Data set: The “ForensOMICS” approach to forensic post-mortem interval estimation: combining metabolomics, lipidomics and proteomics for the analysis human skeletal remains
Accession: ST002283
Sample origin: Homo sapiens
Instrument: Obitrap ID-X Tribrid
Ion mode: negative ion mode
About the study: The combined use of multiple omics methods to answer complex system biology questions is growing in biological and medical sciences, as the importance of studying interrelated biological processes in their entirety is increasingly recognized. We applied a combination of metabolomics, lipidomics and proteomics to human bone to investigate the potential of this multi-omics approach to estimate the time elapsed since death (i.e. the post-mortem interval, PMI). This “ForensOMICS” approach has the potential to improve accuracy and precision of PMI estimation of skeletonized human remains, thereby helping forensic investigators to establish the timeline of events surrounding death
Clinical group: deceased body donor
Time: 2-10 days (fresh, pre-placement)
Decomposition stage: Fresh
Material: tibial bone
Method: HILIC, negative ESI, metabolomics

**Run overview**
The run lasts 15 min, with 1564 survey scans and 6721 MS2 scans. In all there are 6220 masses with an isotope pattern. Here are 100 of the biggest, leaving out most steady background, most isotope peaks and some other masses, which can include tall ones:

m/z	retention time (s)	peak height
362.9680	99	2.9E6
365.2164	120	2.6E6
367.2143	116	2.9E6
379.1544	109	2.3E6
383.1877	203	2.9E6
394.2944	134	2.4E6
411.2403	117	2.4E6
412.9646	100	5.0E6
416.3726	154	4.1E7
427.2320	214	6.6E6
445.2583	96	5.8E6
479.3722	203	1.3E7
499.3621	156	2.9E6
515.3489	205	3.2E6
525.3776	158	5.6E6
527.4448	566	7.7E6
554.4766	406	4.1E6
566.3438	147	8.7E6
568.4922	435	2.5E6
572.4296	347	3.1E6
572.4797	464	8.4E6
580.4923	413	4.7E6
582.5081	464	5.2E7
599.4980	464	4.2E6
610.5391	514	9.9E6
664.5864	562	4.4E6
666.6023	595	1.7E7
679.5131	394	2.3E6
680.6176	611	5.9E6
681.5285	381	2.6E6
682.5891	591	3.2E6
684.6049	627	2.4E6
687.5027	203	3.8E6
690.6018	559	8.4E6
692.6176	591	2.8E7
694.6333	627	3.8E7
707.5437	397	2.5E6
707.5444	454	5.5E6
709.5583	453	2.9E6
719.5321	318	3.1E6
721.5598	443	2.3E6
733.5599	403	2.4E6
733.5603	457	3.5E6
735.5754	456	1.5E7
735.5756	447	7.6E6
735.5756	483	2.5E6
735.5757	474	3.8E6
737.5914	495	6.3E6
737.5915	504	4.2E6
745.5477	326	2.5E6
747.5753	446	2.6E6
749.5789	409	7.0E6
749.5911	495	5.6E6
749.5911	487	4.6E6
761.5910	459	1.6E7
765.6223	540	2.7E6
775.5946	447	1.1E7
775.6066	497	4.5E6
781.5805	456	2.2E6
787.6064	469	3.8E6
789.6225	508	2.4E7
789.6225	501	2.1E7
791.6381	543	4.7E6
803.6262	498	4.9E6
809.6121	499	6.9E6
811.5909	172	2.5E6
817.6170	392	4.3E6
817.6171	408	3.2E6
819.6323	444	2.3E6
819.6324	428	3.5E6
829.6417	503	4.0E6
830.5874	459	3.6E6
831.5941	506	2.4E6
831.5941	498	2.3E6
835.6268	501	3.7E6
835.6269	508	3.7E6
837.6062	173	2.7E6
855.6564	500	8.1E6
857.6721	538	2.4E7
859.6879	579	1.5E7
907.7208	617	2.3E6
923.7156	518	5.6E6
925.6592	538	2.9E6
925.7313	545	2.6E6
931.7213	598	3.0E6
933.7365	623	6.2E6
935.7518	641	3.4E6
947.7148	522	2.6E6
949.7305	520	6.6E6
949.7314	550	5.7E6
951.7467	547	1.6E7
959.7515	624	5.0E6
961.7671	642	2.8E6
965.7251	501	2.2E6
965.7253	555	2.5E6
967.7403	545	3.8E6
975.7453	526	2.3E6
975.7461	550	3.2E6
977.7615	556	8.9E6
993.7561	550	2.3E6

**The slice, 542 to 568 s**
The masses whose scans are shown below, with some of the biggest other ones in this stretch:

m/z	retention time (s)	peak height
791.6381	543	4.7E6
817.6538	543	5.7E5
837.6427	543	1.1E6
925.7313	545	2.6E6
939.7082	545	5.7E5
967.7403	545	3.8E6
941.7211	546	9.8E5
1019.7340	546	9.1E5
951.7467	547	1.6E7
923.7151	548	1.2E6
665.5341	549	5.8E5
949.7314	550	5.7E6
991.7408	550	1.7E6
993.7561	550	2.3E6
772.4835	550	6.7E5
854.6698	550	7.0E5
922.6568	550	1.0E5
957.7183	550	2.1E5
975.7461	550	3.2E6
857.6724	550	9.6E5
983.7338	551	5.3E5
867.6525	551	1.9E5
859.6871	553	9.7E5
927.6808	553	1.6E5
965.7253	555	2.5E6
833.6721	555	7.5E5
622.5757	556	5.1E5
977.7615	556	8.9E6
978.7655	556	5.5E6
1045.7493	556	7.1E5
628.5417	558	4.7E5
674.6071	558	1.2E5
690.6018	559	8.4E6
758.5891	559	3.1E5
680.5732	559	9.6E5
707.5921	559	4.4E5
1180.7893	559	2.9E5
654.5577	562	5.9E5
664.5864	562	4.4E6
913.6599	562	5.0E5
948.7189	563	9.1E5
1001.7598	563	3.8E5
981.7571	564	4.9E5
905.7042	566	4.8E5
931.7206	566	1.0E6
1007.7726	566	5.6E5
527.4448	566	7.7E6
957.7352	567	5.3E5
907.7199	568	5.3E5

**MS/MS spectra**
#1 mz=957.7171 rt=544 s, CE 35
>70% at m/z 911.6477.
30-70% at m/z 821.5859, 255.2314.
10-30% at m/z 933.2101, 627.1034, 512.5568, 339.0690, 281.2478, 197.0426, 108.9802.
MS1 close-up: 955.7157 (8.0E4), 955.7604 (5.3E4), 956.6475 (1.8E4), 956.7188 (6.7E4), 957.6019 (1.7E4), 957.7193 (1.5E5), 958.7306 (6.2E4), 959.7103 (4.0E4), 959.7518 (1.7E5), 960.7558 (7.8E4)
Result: Ion formula probably C61H97O8-.

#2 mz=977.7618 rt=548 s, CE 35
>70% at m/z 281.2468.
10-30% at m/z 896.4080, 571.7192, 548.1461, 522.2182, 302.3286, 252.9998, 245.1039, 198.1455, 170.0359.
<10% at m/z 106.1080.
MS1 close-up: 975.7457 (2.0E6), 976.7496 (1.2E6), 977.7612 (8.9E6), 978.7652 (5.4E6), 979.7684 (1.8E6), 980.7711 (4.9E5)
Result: Ion formula probably C65H101O6-.
Annotated peaks:
  281.2468 C18H33O2-
  245.1039 C11H17O6-

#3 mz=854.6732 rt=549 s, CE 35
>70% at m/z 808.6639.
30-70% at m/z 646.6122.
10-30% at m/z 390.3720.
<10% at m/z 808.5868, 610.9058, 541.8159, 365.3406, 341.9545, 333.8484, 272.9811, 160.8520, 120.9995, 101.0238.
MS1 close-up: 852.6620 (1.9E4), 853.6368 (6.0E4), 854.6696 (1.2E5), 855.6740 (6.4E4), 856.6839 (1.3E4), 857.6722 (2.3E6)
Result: The ion is C49H92NO10-. (p = 1.00).
Annotated peaks:
  808.6639 C48H90NO8- loss of CH2O2
  646.6122 C42H80NO3-
  390.3720 C26H48NO-
  365.3406 C24H45O2-
  101.0238 C4H5O3-

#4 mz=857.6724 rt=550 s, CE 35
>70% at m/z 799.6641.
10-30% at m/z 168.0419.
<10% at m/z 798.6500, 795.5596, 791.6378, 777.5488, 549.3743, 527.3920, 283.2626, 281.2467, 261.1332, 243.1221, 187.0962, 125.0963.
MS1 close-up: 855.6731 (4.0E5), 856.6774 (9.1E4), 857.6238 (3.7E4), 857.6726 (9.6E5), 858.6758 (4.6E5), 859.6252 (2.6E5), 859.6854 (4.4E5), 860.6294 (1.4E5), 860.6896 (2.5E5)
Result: Probably SM 41:2;O2, C46H91N2O6P, as [M+CH3COO]-. (p = 0.79).
Annotated peaks:
  799.6641 C46H92N2O6P- loss of C2H2O2
  283.2626 C18H35O2-
  168.0419 C4H11NO4P-
  125.0963 C8H13O-

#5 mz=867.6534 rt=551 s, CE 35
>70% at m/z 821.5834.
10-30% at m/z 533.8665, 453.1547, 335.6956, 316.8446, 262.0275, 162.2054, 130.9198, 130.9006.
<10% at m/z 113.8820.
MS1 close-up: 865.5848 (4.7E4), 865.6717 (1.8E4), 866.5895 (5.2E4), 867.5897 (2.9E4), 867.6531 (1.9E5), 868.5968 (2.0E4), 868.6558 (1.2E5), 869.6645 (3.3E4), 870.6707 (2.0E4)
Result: Ion formula probably C47H93N2NaO8P-. This ion alone may not settle the call.

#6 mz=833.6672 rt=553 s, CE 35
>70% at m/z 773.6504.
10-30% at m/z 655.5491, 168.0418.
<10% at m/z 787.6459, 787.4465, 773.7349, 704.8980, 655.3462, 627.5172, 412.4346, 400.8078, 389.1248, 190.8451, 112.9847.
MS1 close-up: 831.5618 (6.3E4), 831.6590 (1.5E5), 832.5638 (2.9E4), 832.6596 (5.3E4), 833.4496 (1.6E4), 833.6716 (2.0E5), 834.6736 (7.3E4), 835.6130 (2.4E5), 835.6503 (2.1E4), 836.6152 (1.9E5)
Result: [M+HCOO]- of SM 40:0;O2, C45H93N2O6P. (p = 0.95).
Annotated peaks:
  773.6504 C44H90N2O6P- loss of C2H4O2
  168.0418 C4H11NO4P-

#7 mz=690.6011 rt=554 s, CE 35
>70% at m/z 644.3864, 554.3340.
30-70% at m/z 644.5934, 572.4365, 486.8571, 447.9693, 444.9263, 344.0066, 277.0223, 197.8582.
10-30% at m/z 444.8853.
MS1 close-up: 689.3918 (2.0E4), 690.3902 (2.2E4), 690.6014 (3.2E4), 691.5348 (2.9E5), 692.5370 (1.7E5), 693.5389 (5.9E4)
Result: The ion is C43H80NO5-. A better scan would help confirm this. Some main peaks are unassigned, so the spectrum may be mixed.

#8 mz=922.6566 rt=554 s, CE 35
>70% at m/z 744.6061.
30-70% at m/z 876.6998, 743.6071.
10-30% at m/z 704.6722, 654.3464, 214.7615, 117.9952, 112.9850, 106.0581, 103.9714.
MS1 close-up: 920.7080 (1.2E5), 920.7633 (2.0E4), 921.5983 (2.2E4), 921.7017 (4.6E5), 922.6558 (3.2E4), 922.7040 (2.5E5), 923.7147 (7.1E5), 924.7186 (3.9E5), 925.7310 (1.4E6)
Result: Tentatively the lipid PE 46:5 (C51H92NO8P, [M+HCOO]-). A better scan would help confirm this. (p = 0.69) The spectrum may be mixed.
Annotated peaks:
  704.6722 C49H86NO-

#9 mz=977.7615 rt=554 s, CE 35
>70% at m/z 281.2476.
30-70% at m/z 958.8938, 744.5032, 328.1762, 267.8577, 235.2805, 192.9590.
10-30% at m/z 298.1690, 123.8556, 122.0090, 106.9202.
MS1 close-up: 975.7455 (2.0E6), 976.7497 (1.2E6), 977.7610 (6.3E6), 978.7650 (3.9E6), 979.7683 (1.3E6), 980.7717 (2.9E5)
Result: Ion formula probably C65H101O6-.

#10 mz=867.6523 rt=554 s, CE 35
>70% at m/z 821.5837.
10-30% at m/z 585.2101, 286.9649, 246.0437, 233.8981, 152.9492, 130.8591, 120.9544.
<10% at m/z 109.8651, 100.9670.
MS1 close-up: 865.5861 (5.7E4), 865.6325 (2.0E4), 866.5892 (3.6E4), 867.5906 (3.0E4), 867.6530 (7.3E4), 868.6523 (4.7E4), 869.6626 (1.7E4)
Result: Ion formula probably C47H93N2NaO8P-. This ion alone may not settle the call. (p = 0.84)

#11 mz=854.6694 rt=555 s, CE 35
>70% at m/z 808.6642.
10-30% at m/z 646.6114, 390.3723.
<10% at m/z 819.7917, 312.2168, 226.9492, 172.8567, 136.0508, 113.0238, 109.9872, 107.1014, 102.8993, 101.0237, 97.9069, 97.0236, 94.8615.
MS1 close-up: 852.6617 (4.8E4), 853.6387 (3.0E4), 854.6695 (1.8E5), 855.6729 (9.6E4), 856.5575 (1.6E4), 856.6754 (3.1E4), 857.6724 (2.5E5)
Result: The ion is C49H92NO10-. (p = 1.00).
Annotated peaks:
  808.6642 C48H90NO8- loss of CH2O2
  646.6114 C42H80NO3-
  390.3723 C26H48NO-
  312.2168 C17H30NO4-
  113.0238 C5H5O3-
  101.0237 C4H5O3-

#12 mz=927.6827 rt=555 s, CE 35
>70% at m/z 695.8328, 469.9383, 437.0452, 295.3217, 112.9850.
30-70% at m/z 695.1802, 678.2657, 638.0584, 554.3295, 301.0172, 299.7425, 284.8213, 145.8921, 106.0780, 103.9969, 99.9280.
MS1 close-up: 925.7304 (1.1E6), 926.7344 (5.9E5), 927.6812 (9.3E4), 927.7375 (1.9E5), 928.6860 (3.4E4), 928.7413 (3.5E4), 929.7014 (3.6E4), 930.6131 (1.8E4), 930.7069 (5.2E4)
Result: Ion formula probably C49H97N2NaO10P-. This ion alone may not settle the call. Some main peaks are unassigned, so the spectrum may be mixed. The spectrum may be mixed.

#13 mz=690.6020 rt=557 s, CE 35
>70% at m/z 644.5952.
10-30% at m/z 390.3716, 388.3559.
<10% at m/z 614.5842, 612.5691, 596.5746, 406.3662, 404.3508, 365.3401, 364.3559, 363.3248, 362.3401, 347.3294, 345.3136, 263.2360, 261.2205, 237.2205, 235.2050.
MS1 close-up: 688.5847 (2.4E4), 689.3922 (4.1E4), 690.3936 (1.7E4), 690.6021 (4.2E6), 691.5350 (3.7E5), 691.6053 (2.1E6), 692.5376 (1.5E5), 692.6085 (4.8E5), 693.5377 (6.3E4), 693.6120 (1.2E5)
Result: The ion is C43H80NO5-. (p = 1.00).
Annotated peaks:
  644.5952 C42H78NO3- loss of CH2O2
  614.5842 C41H76NO2- loss of C2H4O3
  596.5746 C41H74NO- loss of C2H6O4
  390.3716 C26H48NO-
  388.3559 C26H46NO-

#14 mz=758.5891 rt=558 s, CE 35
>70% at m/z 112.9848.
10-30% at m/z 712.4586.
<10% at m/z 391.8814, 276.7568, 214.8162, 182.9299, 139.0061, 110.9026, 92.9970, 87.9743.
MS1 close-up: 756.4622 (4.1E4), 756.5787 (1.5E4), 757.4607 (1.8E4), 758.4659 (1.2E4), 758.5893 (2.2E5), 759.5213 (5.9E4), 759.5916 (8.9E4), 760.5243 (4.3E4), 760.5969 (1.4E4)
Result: Appears at about the same time as scan 7, and together they fit one molecule, C42H79NO3, as [M+HCOO]- there and [M+HCOO+HCOONa]- here. That would make the ion C44H81NNaO7-.
Annotated peaks:
  112.9848 C2H2NaO4-

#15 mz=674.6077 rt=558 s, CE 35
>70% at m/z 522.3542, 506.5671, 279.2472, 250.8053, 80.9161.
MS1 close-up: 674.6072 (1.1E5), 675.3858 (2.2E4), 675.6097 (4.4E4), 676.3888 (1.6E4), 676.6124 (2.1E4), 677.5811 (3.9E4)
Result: Reads as inorganic or metal-containing ion. (p = 0.65)

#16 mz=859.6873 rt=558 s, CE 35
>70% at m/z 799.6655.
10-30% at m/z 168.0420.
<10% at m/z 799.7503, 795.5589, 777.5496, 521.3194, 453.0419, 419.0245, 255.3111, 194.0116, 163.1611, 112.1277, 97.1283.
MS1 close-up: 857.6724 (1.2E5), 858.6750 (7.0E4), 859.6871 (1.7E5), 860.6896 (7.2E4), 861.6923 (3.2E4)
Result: Lipid: SM 42:1;O2 (C47H95N2O6P, [M+HCOO]-).
Annotated peaks:
  799.6655 C46H92N2O6P- loss of C2H4O2
  168.0420 C4H11NO4P-

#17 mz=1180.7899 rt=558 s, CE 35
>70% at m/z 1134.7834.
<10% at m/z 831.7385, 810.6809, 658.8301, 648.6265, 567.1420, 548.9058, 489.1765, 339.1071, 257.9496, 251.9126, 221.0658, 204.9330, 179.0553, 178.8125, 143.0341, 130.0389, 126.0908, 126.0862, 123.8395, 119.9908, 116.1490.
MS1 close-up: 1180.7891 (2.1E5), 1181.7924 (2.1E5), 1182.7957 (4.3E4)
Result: The ion is C61H114NO20-. (p = 0.99). Likely class: Sphingolipids.
Annotated peaks:
  1134.7834 C60H112NO18- loss of CH2O2
  831.7385 C53H99O6-
  810.6809 C48H92NO8-
  221.0658 C8H13O7-

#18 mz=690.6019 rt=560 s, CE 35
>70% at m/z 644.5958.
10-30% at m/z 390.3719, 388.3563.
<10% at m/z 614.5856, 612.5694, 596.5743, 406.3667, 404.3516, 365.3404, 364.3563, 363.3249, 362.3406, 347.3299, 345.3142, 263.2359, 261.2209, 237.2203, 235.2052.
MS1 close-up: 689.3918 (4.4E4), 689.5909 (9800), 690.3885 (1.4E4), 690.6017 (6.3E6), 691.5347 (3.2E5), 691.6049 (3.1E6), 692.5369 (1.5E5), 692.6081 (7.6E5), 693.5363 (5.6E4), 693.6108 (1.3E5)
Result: The ion is C43H80NO5-. (p = 1.00).
Annotated peaks:
  644.5958 C42H78NO3- loss of CH2O2
  614.5856 C41H76NO2- loss of C2H4O3
  596.5743 C41H74NO- loss of C2H6O4
  390.3719 C26H48NO-
  388.3563 C26H46NO-
  347.3299 C24H43O-

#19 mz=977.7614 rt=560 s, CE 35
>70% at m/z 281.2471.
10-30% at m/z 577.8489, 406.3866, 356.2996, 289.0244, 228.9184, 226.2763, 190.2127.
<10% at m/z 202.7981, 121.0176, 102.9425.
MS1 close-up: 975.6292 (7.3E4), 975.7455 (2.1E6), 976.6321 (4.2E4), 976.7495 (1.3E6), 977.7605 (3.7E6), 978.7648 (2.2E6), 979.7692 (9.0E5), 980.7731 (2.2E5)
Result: Ion formula probably C65H101O6-.
Annotated peaks:
  281.2471 C18H33O2-

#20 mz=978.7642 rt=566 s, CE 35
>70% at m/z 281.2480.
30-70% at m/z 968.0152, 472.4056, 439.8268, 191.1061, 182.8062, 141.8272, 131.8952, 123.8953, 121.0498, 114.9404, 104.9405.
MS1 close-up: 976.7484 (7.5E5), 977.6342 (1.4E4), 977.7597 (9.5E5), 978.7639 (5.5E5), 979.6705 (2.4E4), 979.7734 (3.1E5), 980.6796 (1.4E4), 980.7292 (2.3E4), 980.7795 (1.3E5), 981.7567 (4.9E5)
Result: Ion formula probably C65H101O6-. What was isolated is the M+1 isotope of that ion.

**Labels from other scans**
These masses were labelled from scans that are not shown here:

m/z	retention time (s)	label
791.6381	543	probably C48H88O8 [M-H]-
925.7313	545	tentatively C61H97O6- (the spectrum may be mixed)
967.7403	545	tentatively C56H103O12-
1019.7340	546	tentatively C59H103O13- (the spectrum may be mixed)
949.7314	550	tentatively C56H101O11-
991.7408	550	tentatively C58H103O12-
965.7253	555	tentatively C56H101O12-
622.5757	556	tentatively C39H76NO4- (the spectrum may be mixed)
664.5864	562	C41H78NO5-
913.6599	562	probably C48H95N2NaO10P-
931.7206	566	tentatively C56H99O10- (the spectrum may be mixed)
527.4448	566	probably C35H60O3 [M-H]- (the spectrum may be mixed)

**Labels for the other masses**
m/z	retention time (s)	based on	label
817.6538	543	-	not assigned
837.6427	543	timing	probably [M+HCOO]- of the molecule that gives 791.6381 (C48H88O8)
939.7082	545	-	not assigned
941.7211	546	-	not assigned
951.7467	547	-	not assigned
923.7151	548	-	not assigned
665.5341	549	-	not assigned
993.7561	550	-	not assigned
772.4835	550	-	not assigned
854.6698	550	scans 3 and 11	C49H92NO10-
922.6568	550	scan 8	tentatively PE 46:5, C51H92NO8P [M+HCOO]- (the spectrum may be mixed)
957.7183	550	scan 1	tentatively C61H97O8-
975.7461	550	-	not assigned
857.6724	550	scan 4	likely SM 41:2;O2, C46H91N2O6P [M+CH3COO]-
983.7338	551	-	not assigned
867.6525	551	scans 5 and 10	tentatively C47H93N2NaO8P-
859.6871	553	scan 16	SM 42:1;O2, C47H95N2O6P [M+HCOO]-
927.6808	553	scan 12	tentatively C49H97N2NaO10P- (the spectrum may be mixed)
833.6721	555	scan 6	SM 40:0;O2, C45H93N2O6P [M+HCOO]-
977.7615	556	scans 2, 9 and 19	tentatively C65H101O6-
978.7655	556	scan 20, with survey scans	probably an isotope peak of 977.7615
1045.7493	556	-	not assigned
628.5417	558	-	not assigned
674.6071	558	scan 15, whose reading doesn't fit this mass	not assigned
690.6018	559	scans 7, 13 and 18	probably C43H80NO5- (the spectrum may be mixed), which with 680.5732, 707.5921 and 758.5891 fits [M+HCOO]- of C42H79NO3
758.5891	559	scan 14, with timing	probably [M+HCOO+HCOONa]- of the molecule that gives 690.6018 (C42H79NO3)
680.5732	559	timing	probably [M+Cl]- of the molecule that gives 690.6018 (C42H79NO3)
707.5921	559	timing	probably [M+NO3]- of the molecule that gives 690.6018 (C42H79NO3)
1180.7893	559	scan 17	C61H114NO20-
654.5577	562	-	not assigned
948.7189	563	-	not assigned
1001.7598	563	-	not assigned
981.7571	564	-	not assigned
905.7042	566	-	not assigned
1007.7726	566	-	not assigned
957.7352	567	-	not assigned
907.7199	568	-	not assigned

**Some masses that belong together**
- At 543 s, 2 masses probably come from one molecule, C48H88O8: 791.6381 [M-H]- and 837.6427 [M+HCOO]-.
- At 559 s, 4 masses probably come from one molecule, C42H79NO3: 690.6018 [M+HCOO]-, 680.5732 [M+Cl]-, 707.5921 [M+NO3]- and 758.5891 [M+HCOO+HCOONa]-.